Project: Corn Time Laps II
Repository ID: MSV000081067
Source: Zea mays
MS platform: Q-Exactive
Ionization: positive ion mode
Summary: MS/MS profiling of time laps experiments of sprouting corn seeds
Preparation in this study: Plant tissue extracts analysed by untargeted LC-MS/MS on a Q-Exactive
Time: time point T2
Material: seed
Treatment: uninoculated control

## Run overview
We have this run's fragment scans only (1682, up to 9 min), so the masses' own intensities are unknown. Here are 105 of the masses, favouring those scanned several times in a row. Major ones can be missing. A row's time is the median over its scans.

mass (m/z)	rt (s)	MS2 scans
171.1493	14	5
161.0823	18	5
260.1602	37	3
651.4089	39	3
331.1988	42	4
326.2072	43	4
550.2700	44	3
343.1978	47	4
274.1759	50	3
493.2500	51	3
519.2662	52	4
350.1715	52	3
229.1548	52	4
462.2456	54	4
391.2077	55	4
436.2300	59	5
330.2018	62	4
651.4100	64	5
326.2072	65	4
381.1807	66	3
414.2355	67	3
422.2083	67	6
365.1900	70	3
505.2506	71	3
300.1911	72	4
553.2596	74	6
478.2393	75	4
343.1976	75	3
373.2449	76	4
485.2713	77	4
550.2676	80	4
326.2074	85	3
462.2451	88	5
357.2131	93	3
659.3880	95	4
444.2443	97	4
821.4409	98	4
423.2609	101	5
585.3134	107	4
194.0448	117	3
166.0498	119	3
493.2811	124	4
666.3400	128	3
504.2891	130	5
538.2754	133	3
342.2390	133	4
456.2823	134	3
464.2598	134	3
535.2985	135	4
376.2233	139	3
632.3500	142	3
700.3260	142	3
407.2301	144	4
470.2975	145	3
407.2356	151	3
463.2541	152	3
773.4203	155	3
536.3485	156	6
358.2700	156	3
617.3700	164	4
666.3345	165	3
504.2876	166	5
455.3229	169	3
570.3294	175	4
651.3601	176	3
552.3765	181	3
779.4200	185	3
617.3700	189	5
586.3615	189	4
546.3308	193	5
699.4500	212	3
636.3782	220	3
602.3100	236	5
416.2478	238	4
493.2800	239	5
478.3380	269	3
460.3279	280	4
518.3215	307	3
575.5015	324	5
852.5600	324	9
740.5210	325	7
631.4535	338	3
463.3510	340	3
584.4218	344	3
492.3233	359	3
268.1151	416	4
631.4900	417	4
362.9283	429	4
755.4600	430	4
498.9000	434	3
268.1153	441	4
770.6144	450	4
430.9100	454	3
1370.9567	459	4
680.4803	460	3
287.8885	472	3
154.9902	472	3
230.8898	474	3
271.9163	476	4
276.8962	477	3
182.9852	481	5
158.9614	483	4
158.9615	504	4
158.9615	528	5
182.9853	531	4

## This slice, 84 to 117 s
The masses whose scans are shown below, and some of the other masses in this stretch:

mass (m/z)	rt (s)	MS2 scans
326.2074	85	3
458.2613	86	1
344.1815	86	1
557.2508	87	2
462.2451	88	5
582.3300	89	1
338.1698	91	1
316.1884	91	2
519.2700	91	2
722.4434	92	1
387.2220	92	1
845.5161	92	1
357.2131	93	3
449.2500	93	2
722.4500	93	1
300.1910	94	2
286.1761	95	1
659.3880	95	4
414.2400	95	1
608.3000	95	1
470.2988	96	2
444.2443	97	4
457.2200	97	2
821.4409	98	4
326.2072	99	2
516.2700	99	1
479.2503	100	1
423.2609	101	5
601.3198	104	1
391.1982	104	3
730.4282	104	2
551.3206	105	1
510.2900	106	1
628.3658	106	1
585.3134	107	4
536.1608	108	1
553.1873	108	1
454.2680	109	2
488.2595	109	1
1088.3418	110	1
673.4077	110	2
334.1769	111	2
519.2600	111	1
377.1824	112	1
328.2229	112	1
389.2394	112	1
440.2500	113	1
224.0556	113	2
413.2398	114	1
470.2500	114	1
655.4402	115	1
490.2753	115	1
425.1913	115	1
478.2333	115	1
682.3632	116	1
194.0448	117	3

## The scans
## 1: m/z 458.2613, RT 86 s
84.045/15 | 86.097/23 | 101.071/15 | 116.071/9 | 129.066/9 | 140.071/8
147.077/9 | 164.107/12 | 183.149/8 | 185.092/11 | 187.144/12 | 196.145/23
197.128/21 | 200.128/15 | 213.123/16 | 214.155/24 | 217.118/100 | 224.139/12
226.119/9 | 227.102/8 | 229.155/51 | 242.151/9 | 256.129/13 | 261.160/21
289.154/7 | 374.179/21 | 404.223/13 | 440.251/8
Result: C20H36N5O7+; most likely C20H35N5O7 as [M+H]+. No structure assigned. (p = 0.96).
Peak assignments:
- 84.045: C4H6NO+
- 86.097: C5H12N+
- 101.071: C4H9N2O+
- 116.071: C5H10NO2+
- 129.066: C5H9N2O2+
- 140.071: C7H10NO2+
- 147.077: C5H11N2O3+
- 164.107: C10H14NO+
- 183.149: C10H19N2O+
- 185.092: C8H13N2O3+
- 187.144: C9H19N2O2+
- 196.145: C10H18N3O+
- 197.128: C10H17N2O2+
- 200.128: C10H18NO3+
- 213.123: C10H17N2O3+
- 214.155: C10H20N3O2+
- 217.118: C9H17N2O4+
- 224.139: C11H18N3O2+
- 226.119: C10H16N3O3+
- 227.102: C10H15N2O4+
- 229.155: C11H21N2O3+
- 242.151: C11H20N3O3+
- 256.129: C11H18N3O4+
- 261.160: C15H21N2O2+
- 374.179: C15H26N4O7+•
- 440.251: C20H34N5O6+ (H2O lost)

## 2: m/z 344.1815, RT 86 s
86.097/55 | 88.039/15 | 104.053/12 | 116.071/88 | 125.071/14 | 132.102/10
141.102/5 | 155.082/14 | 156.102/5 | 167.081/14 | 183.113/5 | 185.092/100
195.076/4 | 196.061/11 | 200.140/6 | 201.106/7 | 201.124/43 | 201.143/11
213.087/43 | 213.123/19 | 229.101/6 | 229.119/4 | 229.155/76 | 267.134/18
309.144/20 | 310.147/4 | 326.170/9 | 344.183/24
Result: C15H26N3O6+; most likely C15H25N3O6 as [M+H]+. No structure assigned. (p = 0.98).
Peak assignments:
- 86.097: C5H12N+
- 88.039: C3H6NO2+
- 116.071: C5H10NO2+
- 125.071: C6H9N2O+
- 132.102: C6H14NO2+
- 141.102: C7H13N2O+
- 155.082: C7H11N2O2+
- 156.102: C8H14NO2+
- 167.081: C8H11N2O2+
- 183.113: C9H15N2O2+
- 185.092: C8H13N2O3+
- 196.061: C9H10NO4+
- 200.140: C9H18N3O2+
- 201.124: C9H17N2O3+
- 213.087: C9H13N2O4+
- 213.123: C10H17N2O3+
- 229.119: C10H17N2O4+
- 229.155: C11H21N2O3+
- 267.134: C13H19N2O4+ (C2H7NO2 lost)
- 309.144: C15H21N2O5+ (H2O + NH3 lost)
- 326.170: C15H24N3O5+ (H2O lost)
- 344.183: C15H26N3O6+ (precursor)

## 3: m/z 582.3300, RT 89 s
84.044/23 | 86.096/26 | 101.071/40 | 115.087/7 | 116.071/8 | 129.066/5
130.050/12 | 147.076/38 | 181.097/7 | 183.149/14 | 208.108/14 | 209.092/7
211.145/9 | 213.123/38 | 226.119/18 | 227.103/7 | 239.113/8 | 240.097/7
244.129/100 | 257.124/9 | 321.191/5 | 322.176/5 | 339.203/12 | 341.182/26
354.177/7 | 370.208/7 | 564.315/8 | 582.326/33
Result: By mass alone: 130.050 C5H8NO3+, 116.071 C5H10NO2+, 115.087 C5H11N2O+, 101.071 C4H9N2O+, 86.096 C5H12N+, 84.044 C4H6NO+. Often a marker: 86.096 (leucine or isoleucine immonium), 84.044 (glutamate or glutamine fragment); isomers are possible. No formula scored well. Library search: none.

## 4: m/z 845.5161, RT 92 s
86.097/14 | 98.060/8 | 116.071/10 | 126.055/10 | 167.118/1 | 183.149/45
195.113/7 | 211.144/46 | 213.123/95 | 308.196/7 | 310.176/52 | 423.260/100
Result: The ion is C42H69N8O10+. (p = 0.98). Class: Polypeptides.
Peak assignments:
- 86.097: C5H12N+
- 98.060: C5H8NO+
- 116.071: C5H10NO2+
- 126.055: C6H8NO2+
- 183.149: C10H19N2O+
- 195.113: C10H15N2O2+
- 211.144: C11H19N2O2+
- 213.123: C10H17N2O3+
- 308.196: C16H26N3O3+

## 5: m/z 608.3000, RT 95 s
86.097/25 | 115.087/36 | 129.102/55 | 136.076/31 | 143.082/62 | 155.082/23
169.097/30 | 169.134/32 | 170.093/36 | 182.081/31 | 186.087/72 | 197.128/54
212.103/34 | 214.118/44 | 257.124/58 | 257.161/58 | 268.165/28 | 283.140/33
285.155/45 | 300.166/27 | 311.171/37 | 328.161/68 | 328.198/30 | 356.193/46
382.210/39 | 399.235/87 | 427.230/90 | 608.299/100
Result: Ion formula probably C25H43N7NaO9+. Another ion of the same compound would help confirm this. (p = 0.61).
Peak assignments:
- 86.097: C5H12N+
- 115.087: C5H11N2O+
- 129.102: C6H13N2O+
- 136.076: C8H10NO+
- 143.082: C6H11N2O2+
- 155.082: C7H11N2O2+
- 169.097: C8H13N2O2+
- 169.134: C9H17N2O+
- 170.093: C7H12N3O2+
- 182.081: C9H12NO3+
- 186.087: C7H12N3O3+
- 197.128: C10H17N2O2+
- 212.103: C9H14N3O3+
- 214.118: C9H16N3O3+
- 268.165: C13H22N3O3+
- 608.299: C25H43N7NaO9+ (precursor)

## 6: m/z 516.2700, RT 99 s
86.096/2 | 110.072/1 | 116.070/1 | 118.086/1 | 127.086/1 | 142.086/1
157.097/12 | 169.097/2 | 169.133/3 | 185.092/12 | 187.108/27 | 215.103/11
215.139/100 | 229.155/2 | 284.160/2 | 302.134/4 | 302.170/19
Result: C22H38N5O9+; most likely C22H37N5O9 as [M+H]+. No structure assigned. (p = 0.99). Class: Polypeptides.
Chance of each structure for C22H37N5O9 [M+H]+:
- CC(C)C(NC(=O)C1CCCN1C(=O)C(CO)NC(=O)C(NC(=O)C(N)CC(=O)O)C(C)C)C(=O)O (in silico), p=0.12
- other, p=0.88
Peak assignments:
- 157.097: C7H13N2O2+
- 185.092: C8H13N2O3+
- 187.108: C8H15N2O3+
- 215.103: C9H15N2O4+
- 215.139: C10H19N2O3+
- 302.170: C13H24N3O5+

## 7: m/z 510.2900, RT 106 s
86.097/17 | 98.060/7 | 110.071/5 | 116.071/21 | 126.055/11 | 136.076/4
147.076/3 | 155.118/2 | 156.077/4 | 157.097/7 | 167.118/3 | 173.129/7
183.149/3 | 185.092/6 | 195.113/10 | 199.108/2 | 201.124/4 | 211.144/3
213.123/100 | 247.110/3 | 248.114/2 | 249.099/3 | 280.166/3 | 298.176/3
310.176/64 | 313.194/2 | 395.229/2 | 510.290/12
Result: By mass alone: 116.071 C5H10NO2+, 86.097 C5H12N+. Often a marker: 86.097 (leucine or isoleucine immonium); isomers are possible. No formula scored well. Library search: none.

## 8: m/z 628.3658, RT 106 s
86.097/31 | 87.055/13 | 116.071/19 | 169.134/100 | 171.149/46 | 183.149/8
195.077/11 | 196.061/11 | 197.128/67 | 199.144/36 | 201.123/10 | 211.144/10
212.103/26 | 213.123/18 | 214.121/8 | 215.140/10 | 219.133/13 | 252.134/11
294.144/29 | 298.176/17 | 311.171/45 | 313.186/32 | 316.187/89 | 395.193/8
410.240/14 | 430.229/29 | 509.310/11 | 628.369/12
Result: C28H50N7O9+; most likely C28H49N7O9 as [M+H]+. No structure assigned. (p = 0.93). Class: Polypeptides.
Peak assignments:
- 86.097: C5H12N+
- 87.055: C3H7N2O+
- 116.071: C5H10NO2+
- 169.134: C9H17N2O+
- 171.149: C9H19N2O+
- 183.149: C10H19N2O+
- 195.077: C9H11N2O3+
- 197.128: C10H17N2O2+
- 199.144: C10H19N2O2+
- 201.123: C9H17N2O3+
- 211.144: C11H19N2O2+
- 212.103: C9H14N3O3+
- 213.123: C10H17N2O3+
- 215.140: C10H19N2O3+
- 219.133: C9H19N2O4+
- 252.134: C12H18N3O3+
- 395.193: C18H27N4O6+
- 430.229: C18H32N5O7+
- 509.310: C24H41N6O6+
- 628.369: C28H50N7O9+ (precursor)

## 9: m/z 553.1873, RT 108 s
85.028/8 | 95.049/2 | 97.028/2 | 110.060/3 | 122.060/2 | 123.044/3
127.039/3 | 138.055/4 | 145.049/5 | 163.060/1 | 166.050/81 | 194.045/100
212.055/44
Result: Tentatively DIBOA dihexose, COc1ccc2c(c1)OC(OC1OC(CO)C(O)C(OC3OC(CO)C(O)C(O)C3O)C1O)C(=O)N2O or a related isomer (C21H29NO15, [M+NH4]+). (p = 0.53). Class: Benzoxazines.
Chance of each structure for C21H29NO15 [M+NH4]+:
- DIBOA dihexose, COc1ccc2c(c1)OC(OC1OC(CO)C(O)C(OC3OC(CO)C(O)C(O)C3O)C1O)C(=O)N2O, p=0.26
- COc1ccc2c(c1)OC(OC1OC(CO)C(O)C(O)C1O)C(=O)N2OC1OC(CO)C(O)C(O)C1O, p=0.13
- COc1ccc2c(c1)OC(OC1OC(COC3OC(CO)C(O)C(O)C3O)C(O)C(O)C1O)C(=O)N2O (in silico), p=0.05
- COc1ccc2c(c1)OC(OC1OC(CO)C(OC3OC(CO)C(O)C(O)C3O)C(O)C1O)C(=O)N2O (in silico), p=0.03
- DIMBOA + O-Hex-Hex, COc1ccc2c(c1)OC(OC1OC(CO)C(O)C(O)C1OC1OC(CO)C(O)C(O)C1O)C(=O)N2O (in silico), p=0.03
- other, p=0.50
Peak assignments:
- 85.028: C4H5O2+
- 145.049: C6H9O4+
- 166.050: C8H8NO3+
- 194.045: C9H8NO4+
- 212.055: C9H10NO5+

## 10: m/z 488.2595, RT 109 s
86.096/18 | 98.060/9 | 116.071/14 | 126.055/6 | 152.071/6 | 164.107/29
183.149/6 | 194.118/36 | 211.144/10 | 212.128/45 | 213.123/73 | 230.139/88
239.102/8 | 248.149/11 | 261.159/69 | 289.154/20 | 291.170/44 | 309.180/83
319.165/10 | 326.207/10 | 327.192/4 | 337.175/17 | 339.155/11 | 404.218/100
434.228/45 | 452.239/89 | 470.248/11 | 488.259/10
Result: C22H38N3O9+; most likely C22H37N3O9 as [M+H]+. No structure assigned. (p = 0.85).
Chance of each structure for C22H37N3O9 [M+H]+:
- CC(C)CC(NCC(=O)C(O)C(O)C(O)CO)C(=O)N1CCCC1C(=O)N1CCCC1C(=O)O (in silico), p=0.09
- CCC(C)C(NCC(=O)C(O)C(O)C(O)CO)C(=O)N1CCCC1C(=O)N1CCCC1C(=O)O (in silico), p=0.05
- other, p=0.86
Peak assignments:
- 86.096: C5H12N+
- 98.060: C5H8NO+
- 116.071: C5H10NO2+
- 126.055: C6H8NO2+
- 152.071: C8H10NO2+
- 164.107: C10H14NO+
- 183.149: C10H19N2O+
- 194.118: C11H16NO2+
- 211.144: C11H19N2O2+
- 212.128: C11H18NO3+
- 213.123: C10H17N2O3+
- 230.139: C11H20NO4+
- 239.102: C11H15N2O4+
- 248.149: C11H22NO5+
- 261.159: C15H21N2O2+
- 291.170: C16H23N2O3+
- 309.180: C16H25N2O4+
- 326.207: C16H28N3O4+
- 327.192: C16H27N2O5+
- 337.175: C17H25N2O5+
- 339.155: C16H23N2O6+
- 404.218: C21H30N3O5+
- 434.228: C22H32N3O6+ (3 H2O lost)
- 452.239: C22H34N3O7+ (2 H2O lost)
- 470.248: C22H36N3O8+ (H2O lost)
- 488.259: C22H38N3O9+ (precursor)

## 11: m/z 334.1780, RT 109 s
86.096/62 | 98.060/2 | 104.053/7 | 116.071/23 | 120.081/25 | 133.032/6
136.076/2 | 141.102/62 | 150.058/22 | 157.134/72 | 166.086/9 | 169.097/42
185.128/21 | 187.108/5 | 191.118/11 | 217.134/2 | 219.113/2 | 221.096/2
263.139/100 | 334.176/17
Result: Tentatively Ala-Pro-Phe, CC(N)C(=O)N1CCCC1C(=O)NC(Cc1ccccc1)C(=O)O or a related isomer (C17H23N3O4, [M+H]+). This scan alone may not settle the call. (p = 0.61).
Peak assignments:
- 86.096: C5H12N+
- 116.071: C5H10NO2+
- 120.081: C8H10N+
- 141.102: C7H13N2O+
- 157.134: C8H17N2O+
- 166.086: C9H12NO2+
- 169.097: C8H13N2O2+
- 185.128: C9H17N2O2+
- 187.108: C8H15N2O3+
- 191.118: C11H15N2O+
- 263.139: C14H19N2O3+ (C3H5NO lost)
- 334.176: C17H24N3O4+ (precursor)

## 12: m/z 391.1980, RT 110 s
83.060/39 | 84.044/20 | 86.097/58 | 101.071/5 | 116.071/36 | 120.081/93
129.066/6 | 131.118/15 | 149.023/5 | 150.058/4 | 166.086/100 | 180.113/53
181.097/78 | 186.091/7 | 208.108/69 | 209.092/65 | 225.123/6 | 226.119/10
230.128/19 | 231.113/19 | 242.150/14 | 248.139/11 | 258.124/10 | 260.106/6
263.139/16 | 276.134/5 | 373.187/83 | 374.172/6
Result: C19H27N4O5+; most likely C19H26N4O5 as [M+H]+. No structure assigned. (p = 0.97).
Chance of each structure for C19H26N4O5 [M+H]+:
- Gln-Phe-Pro, NC(=O)CCC(N)C(=O)NC(Cc1ccccc1)C(=O)N1CCCC1C(=O)O, p=0.11
- Gln-Pro-Phe, NC(=O)CCC(N)C(=O)N1CCCC1C(=O)NC(Cc1ccccc1)C(=O)O, p=0.06
- other, p=0.83
Peak assignments:
- 83.060: C4H7N2+
- 84.044: C4H6NO+
- 86.097: C5H12N+
- 101.071: C4H9N2O+
- 116.071: C5H10NO2+
- 120.081: C8H10N+
- 129.066: C5H9N2O2+
- 131.118: C6H15N2O+
- 149.023: C8H5O3+
- 166.086: C9H12NO2+
- 180.113: C9H14N3O+
- 181.097: C9H13N2O2+
- 186.091: C12H12NO+
- 208.108: C10H14N3O2+
- 209.092: C10H13N2O3+
- 225.123: C11H17N2O3+
- 226.119: C10H16N3O3+
- 230.128: C13H16N3O+
- 231.113: C13H15N2O2+
- 242.150: C11H20N3O3+
- 248.139: C13H18N3O2+
- 258.124: C14H16N3O2+
- 260.106: C18H14NO+
- 263.139: C14H19N2O3+
- 276.134: C14H18N3O3+
- 373.187: C19H25N4O4+ (H2O lost)
- 374.172: C19H24N3O5+ (NH3 lost)

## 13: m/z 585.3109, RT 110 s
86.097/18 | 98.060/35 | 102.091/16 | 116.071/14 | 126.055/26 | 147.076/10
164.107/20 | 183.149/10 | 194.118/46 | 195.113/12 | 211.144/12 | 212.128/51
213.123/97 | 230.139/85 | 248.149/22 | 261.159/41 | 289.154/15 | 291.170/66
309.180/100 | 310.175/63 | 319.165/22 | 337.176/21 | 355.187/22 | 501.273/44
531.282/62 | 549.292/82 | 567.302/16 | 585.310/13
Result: C27H45N4O10+; most likely C27H44N4O10 as [M+H]+. No structure assigned. (p = 0.88).
Chance of each structure for C27H44N4O10 [M+H]+:
- CC(C)CC(NCC(=O)C(O)C(O)C(O)CO)C(=O)N1CCCC1C(=O)N1CCCC1C(=O)N1CCCC1C(=O)O (in silico), p=0.11
- CCC(C)C(NCC(=O)C(O)C(O)C(O)CO)C(=O)N1CCCC1C(=O)N1CCCC1C(=O)N1CCCC1C(=O)O (in silico), p=0.03
- other, p=0.86
Peak assignments:
- 86.097: C5H12N+
- 98.060: C5H8NO+
- 102.091: C5H12NO+
- 116.071: C5H10NO2+
- 126.055: C6H8NO2+
- 147.076: C5H11N2O3+
- 164.107: C10H14NO+
- 183.149: C10H19N2O+
- 194.118: C11H16NO2+
- 195.113: C10H15N2O2+
- 211.144: C11H19N2O2+
- 212.128: C11H18NO3+
- 213.123: C10H17N2O3+
- 230.139: C11H20NO4+
- 248.149: C11H22NO5+
- 261.159: C15H21N2O2+
- 289.154: C16H21N2O3+
- 291.170: C16H23N2O3+
- 309.180: C16H25N2O4+
- 310.175: C15H24N3O4+
- 319.165: C17H23N2O4+
- 337.176: C17H25N2O5+
- 355.187: C17H27N2O6+
- 501.273: C26H37N4O6+
- 531.282: C27H39N4O7+ (3 H2O lost)
- 549.292: C27H41N4O8+ (2 H2O lost)
- 567.302: C27H43N4O9+ (H2O lost)
- 585.310: C27H45N4O10+ (precursor)

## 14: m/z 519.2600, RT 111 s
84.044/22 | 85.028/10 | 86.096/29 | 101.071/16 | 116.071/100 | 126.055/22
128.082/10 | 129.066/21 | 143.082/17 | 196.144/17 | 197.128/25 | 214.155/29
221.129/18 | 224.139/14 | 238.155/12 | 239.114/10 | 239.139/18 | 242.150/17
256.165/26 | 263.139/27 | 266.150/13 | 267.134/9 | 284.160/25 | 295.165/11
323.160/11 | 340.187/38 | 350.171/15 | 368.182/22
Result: By mass alone: 116.071 C5H10NO2+, 101.071 C4H9N2O+, 86.096 C5H12N+, 85.028 C4H5O2+, 84.044 C4H6NO+. Often a marker: 86.096 (leucine or isoleucine immonium), 84.044 (glutamate or glutamine fragment); isomers are possible. Formula candidates: C29H35N4O5+, score 0.16. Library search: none.

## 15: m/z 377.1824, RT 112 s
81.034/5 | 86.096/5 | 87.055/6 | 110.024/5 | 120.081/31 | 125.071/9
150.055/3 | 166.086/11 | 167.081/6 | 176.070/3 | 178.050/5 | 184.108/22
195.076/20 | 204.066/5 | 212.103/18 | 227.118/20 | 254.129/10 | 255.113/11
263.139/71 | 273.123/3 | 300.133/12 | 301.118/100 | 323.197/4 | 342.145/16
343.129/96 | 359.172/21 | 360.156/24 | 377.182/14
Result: Tentatively Asn-Pro-Phe, NC(=O)CC(N)C(=O)N1CCCC1C(=O)NC(Cc1ccccc1)C(=O)O or a related isomer (C18H24N4O5, [M+H]+). (p = 0.60).
Peak assignments:
- 81.034: C5H5O+
- 86.096: C5H12N+
- 87.055: C3H7N2O+
- 110.024: C5H4NO2+
- 120.081: C8H10N+
- 125.071: C6H9N2O+
- 166.086: C9H12NO2+
- 167.081: C8H11N2O2+
- 178.050: C9H8NO3+
- 184.108: C8H14N3O2+
- 195.076: C9H11N2O3+
- 204.066: C11H10NO3+
- 212.103: C9H14N3O3+
- 227.118: C14H15N2O+
- 254.129: C15H16N3O+
- 255.113: C15H15N2O2+
- 263.139: C14H19N2O3+
- 300.133: C16H18N3O3+ (C2H7NO2 lost)
- 301.118: C16H17N2O4+ (C2H8N2O lost)
- 342.145: C18H20N3O4+ (H2O + NH3 lost)
- 359.172: C18H23N4O4+ (H2O lost)
- 360.156: C18H22N3O5+ (NH3 lost)
- 377.182: C18H25N4O5+ (precursor)

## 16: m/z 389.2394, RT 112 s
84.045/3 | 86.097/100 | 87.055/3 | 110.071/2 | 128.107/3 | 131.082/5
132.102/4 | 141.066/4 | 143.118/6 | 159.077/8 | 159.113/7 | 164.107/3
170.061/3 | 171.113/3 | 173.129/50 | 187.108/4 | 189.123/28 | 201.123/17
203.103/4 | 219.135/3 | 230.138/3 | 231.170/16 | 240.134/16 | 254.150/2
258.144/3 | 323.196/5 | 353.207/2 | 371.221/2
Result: C17H33N4O6+; most likely C17H32N4O6 as [M+H]+. No structure assigned. (p = 0.89).
Peak assignments:
- 86.097: C5H12N+
- 131.082: C5H11N2O2+
- 143.118: C7H15N2O+
- 159.077: C6H11N2O3+
- 159.113: C7H15N2O2+
- 173.129: C8H17N2O2+
- 187.108: C8H15N2O3+
- 189.123: C8H17N2O3+
- 201.123: C9H17N2O3+
- 231.170: C11H23N2O3+
- 240.134: C11H18N3O3+

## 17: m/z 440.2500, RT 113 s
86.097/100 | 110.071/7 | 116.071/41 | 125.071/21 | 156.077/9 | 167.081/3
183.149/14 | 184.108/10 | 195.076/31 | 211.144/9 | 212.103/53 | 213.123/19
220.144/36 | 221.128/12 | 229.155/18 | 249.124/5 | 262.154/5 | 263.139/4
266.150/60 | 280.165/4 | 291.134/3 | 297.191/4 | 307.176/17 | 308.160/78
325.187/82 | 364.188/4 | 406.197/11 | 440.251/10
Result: C20H34N5O6+; most likely C20H33N5O6 as [M+H]+. No structure assigned. (p = 1.00). Class: Polypeptides.
Chance of each structure for C20H33N5O6 [M+H]+:
- CC(C)CC(NC(=O)C1CCCN1C(=O)C(N)CC(N)=O)C(=O)N1CCCC1C(=O)O (in silico), p=0.07
- CCC(C)C(NC(=O)C1CCCN1C(=O)C(N)CC(N)=O)C(=O)N1CCCC1C(=O)O (in silico), p=0.04
- other, p=0.89
Peak assignments:
- 86.097: C5H12N+
- 110.071: C5H8N3+
- 116.071: C5H10NO2+
- 125.071: C6H9N2O+
- 156.077: C6H10N3O2+
- 183.149: C10H19N2O+
- 184.108: C8H14N3O2+
- 195.076: C9H11N2O3+
- 211.144: C11H19N2O2+
- 212.103: C9H14N3O3+
- 213.123: C10H17N2O3+
- 220.144: C12H18N3O+
- 221.128: C12H17N2O2+
- 229.155: C11H21N2O3+
- 249.124: C13H17N2O3+
- 262.154: C14H20N3O2+
- 266.150: C13H20N3O3+
- 307.176: C15H23N4O3+
- 308.160: C15H22N3O4+
- 325.187: C15H25N4O4+
- 440.251: C20H34N5O6+ (precursor)

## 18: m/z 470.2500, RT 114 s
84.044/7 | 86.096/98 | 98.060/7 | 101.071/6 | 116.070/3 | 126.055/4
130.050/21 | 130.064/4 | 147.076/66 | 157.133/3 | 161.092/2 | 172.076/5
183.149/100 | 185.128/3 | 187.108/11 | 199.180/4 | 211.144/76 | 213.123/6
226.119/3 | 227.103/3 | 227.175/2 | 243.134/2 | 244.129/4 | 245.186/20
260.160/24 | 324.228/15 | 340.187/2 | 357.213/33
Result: Ion formula probably C22H36N3O8+. Another ion of the same compound would help confirm this. (p = 0.71).
Peak assignments:
- 84.044: C4H6NO+
- 86.096: C5H12N+
- 98.060: C5H8NO+
- 101.071: C4H9N2O+
- 130.050: C5H8NO3+
- 130.064: C9H8N+
- 147.076: C5H11N2O3+
- 172.076: C11H10NO+
- 183.149: C10H19N2O+
- 187.108: C8H15N2O3+
- 211.144: C11H19N2O2+
- 213.123: C10H17N2O3+
- 245.186: C12H25N2O3+
- 260.160: C11H22N3O4+
- 324.228: C17H30N3O3+
- 357.213: C18H31NO6+•

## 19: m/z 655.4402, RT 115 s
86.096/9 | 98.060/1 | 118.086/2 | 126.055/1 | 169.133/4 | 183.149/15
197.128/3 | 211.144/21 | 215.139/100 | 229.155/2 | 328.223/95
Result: Ion formula probably C32H59N6O8+. Another ion of the same compound would help confirm this. (p = 0.65).
Peak assignments:
- 86.096: C5H12N+
- 183.149: C10H19N2O+
- 211.144: C11H19N2O2+
- 215.139: C10H19N2O3+
- 328.223: C16H30N3O4+

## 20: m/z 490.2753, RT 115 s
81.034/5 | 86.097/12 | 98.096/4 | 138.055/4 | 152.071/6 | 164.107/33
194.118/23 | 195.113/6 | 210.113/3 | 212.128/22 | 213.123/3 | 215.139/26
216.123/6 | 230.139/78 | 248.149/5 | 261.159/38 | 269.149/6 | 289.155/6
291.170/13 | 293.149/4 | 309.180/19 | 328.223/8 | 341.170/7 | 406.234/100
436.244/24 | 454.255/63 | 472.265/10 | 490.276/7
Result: C22H40N3O9+; most likely C22H39N3O9 as [M+H]+. No structure assigned. (p = 0.79). Class: Carboxylic acids and derivatives.
Peak assignments:
- 81.034: C5H5O+
- 86.097: C5H12N+
- 152.071: C8H10NO2+
- 164.107: C10H14NO+
- 194.118: C11H16NO2+
- 195.113: C10H15N2O2+
- 212.128: C11H18NO3+
- 215.139: C10H19N2O3+
- 216.123: C10H18NO4+
- 230.139: C11H20NO4+
- 248.149: C11H22NO5+
- 261.159: C15H21N2O2+
- 269.149: C13H21N2O4+
- 309.180: C16H25N2O4+
- 328.223: C16H30N3O4+
- 341.170: C16H25N2O6+
- 406.234: C21H32N3O5+
- 436.244: C22H34N3O6+ (3 H2O lost)
- 454.255: C22H36N3O7+ (2 H2O lost)
- 472.265: C22H38N3O8+ (H2O lost)
- 490.276: C22H40N3O9+ (precursor)

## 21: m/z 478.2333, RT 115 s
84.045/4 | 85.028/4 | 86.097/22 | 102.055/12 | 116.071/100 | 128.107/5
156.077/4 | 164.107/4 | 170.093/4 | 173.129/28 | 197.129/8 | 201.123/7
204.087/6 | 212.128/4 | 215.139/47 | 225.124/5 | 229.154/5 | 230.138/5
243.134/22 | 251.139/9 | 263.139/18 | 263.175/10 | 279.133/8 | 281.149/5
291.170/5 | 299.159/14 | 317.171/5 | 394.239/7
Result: By mass alone: 116.071 C5H10NO2+, 102.055 C4H8NO2+, 86.097 C5H12N+. Often a marker: 86.097 (leucine or isoleucine immonium); isomers are possible. Formula candidates: C27H32N3O5+, score 0.30. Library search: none.

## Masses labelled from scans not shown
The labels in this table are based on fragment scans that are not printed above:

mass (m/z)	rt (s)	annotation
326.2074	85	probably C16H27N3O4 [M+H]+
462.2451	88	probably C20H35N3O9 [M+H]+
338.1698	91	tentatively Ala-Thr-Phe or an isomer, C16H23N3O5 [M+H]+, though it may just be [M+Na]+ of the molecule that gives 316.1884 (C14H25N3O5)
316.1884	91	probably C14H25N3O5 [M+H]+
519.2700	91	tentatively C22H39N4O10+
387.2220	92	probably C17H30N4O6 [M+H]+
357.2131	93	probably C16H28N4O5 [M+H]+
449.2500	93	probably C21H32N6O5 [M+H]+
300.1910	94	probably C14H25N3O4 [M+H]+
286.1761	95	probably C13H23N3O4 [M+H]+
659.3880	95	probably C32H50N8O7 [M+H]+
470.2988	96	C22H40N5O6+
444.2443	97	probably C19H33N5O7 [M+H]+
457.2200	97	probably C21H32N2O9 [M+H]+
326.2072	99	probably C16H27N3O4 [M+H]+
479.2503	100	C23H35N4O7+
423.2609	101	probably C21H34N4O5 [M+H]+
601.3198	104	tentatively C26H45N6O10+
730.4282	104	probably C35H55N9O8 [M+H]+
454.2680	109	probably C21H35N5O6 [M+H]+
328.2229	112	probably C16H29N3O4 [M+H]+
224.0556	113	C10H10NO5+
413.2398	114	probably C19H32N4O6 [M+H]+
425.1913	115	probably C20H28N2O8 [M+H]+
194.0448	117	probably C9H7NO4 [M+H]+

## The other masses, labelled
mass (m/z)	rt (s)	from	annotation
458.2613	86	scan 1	probably C20H35N5O7 [M+H]+
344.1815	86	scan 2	probably C15H25N3O6 [M+H]+
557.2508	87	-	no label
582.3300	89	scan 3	no label
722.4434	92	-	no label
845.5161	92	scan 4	C42H69N8O10+
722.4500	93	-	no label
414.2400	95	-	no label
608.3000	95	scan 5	tentatively C25H43N7NaO9+
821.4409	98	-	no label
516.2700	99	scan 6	probably C22H37N5O9 [M+H]+
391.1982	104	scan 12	probably C19H26N4O5 [M+H]+
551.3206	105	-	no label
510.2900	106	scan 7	no label
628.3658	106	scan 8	probably C28H49N7O9 [M+H]+
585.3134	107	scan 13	probably C27H44N4O10 [M+H]+
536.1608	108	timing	probably [M+H]+ of the molecule that gives 553.1873 (tentatively DIBOA dihexose or an isomer)
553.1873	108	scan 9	tentatively DIBOA dihexose or an isomer, C21H29NO15 [M+NH4]+
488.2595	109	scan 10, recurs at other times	probably C22H37N3O9 [M+H]+ (perhaps background, or a peak's tail)
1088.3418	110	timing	probably [2M+NH4]+ of the molecule that gives 553.1873 (tentatively DIBOA dihexose or an isomer)
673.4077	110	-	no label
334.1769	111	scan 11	tentatively Ala-Pro-Phe or an isomer, C17H23N3O4 [M+H]+
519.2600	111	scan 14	no label
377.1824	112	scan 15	tentatively Asn-Pro-Phe or an isomer, C18H24N4O5 [M+H]+
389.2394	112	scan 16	probably C17H32N4O6 [M+H]+
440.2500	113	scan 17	probably C20H33N5O6 [M+H]+
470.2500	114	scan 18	tentatively C22H36N3O8+
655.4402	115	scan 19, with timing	probably [2M+H]+ of the molecule that gives 328.2229 (C16H29N3O4)
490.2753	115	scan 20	probably C22H39N3O9 [M+H]+
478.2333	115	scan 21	no label
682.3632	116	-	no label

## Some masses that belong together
- At 108 s, 3 masses probably come from one molecule, tentatively DIBOA dihexose or an isomer (C21H29NO15): 553.1873 [M+NH4]+, 536.1608 [M+H]+ and 1088.3418 [2M+NH4]+.
- At 112 s, 2 masses probably come from one molecule, C16H29N3O4: 328.2229 [M+H]+ and 655.4402 [2M+H]+.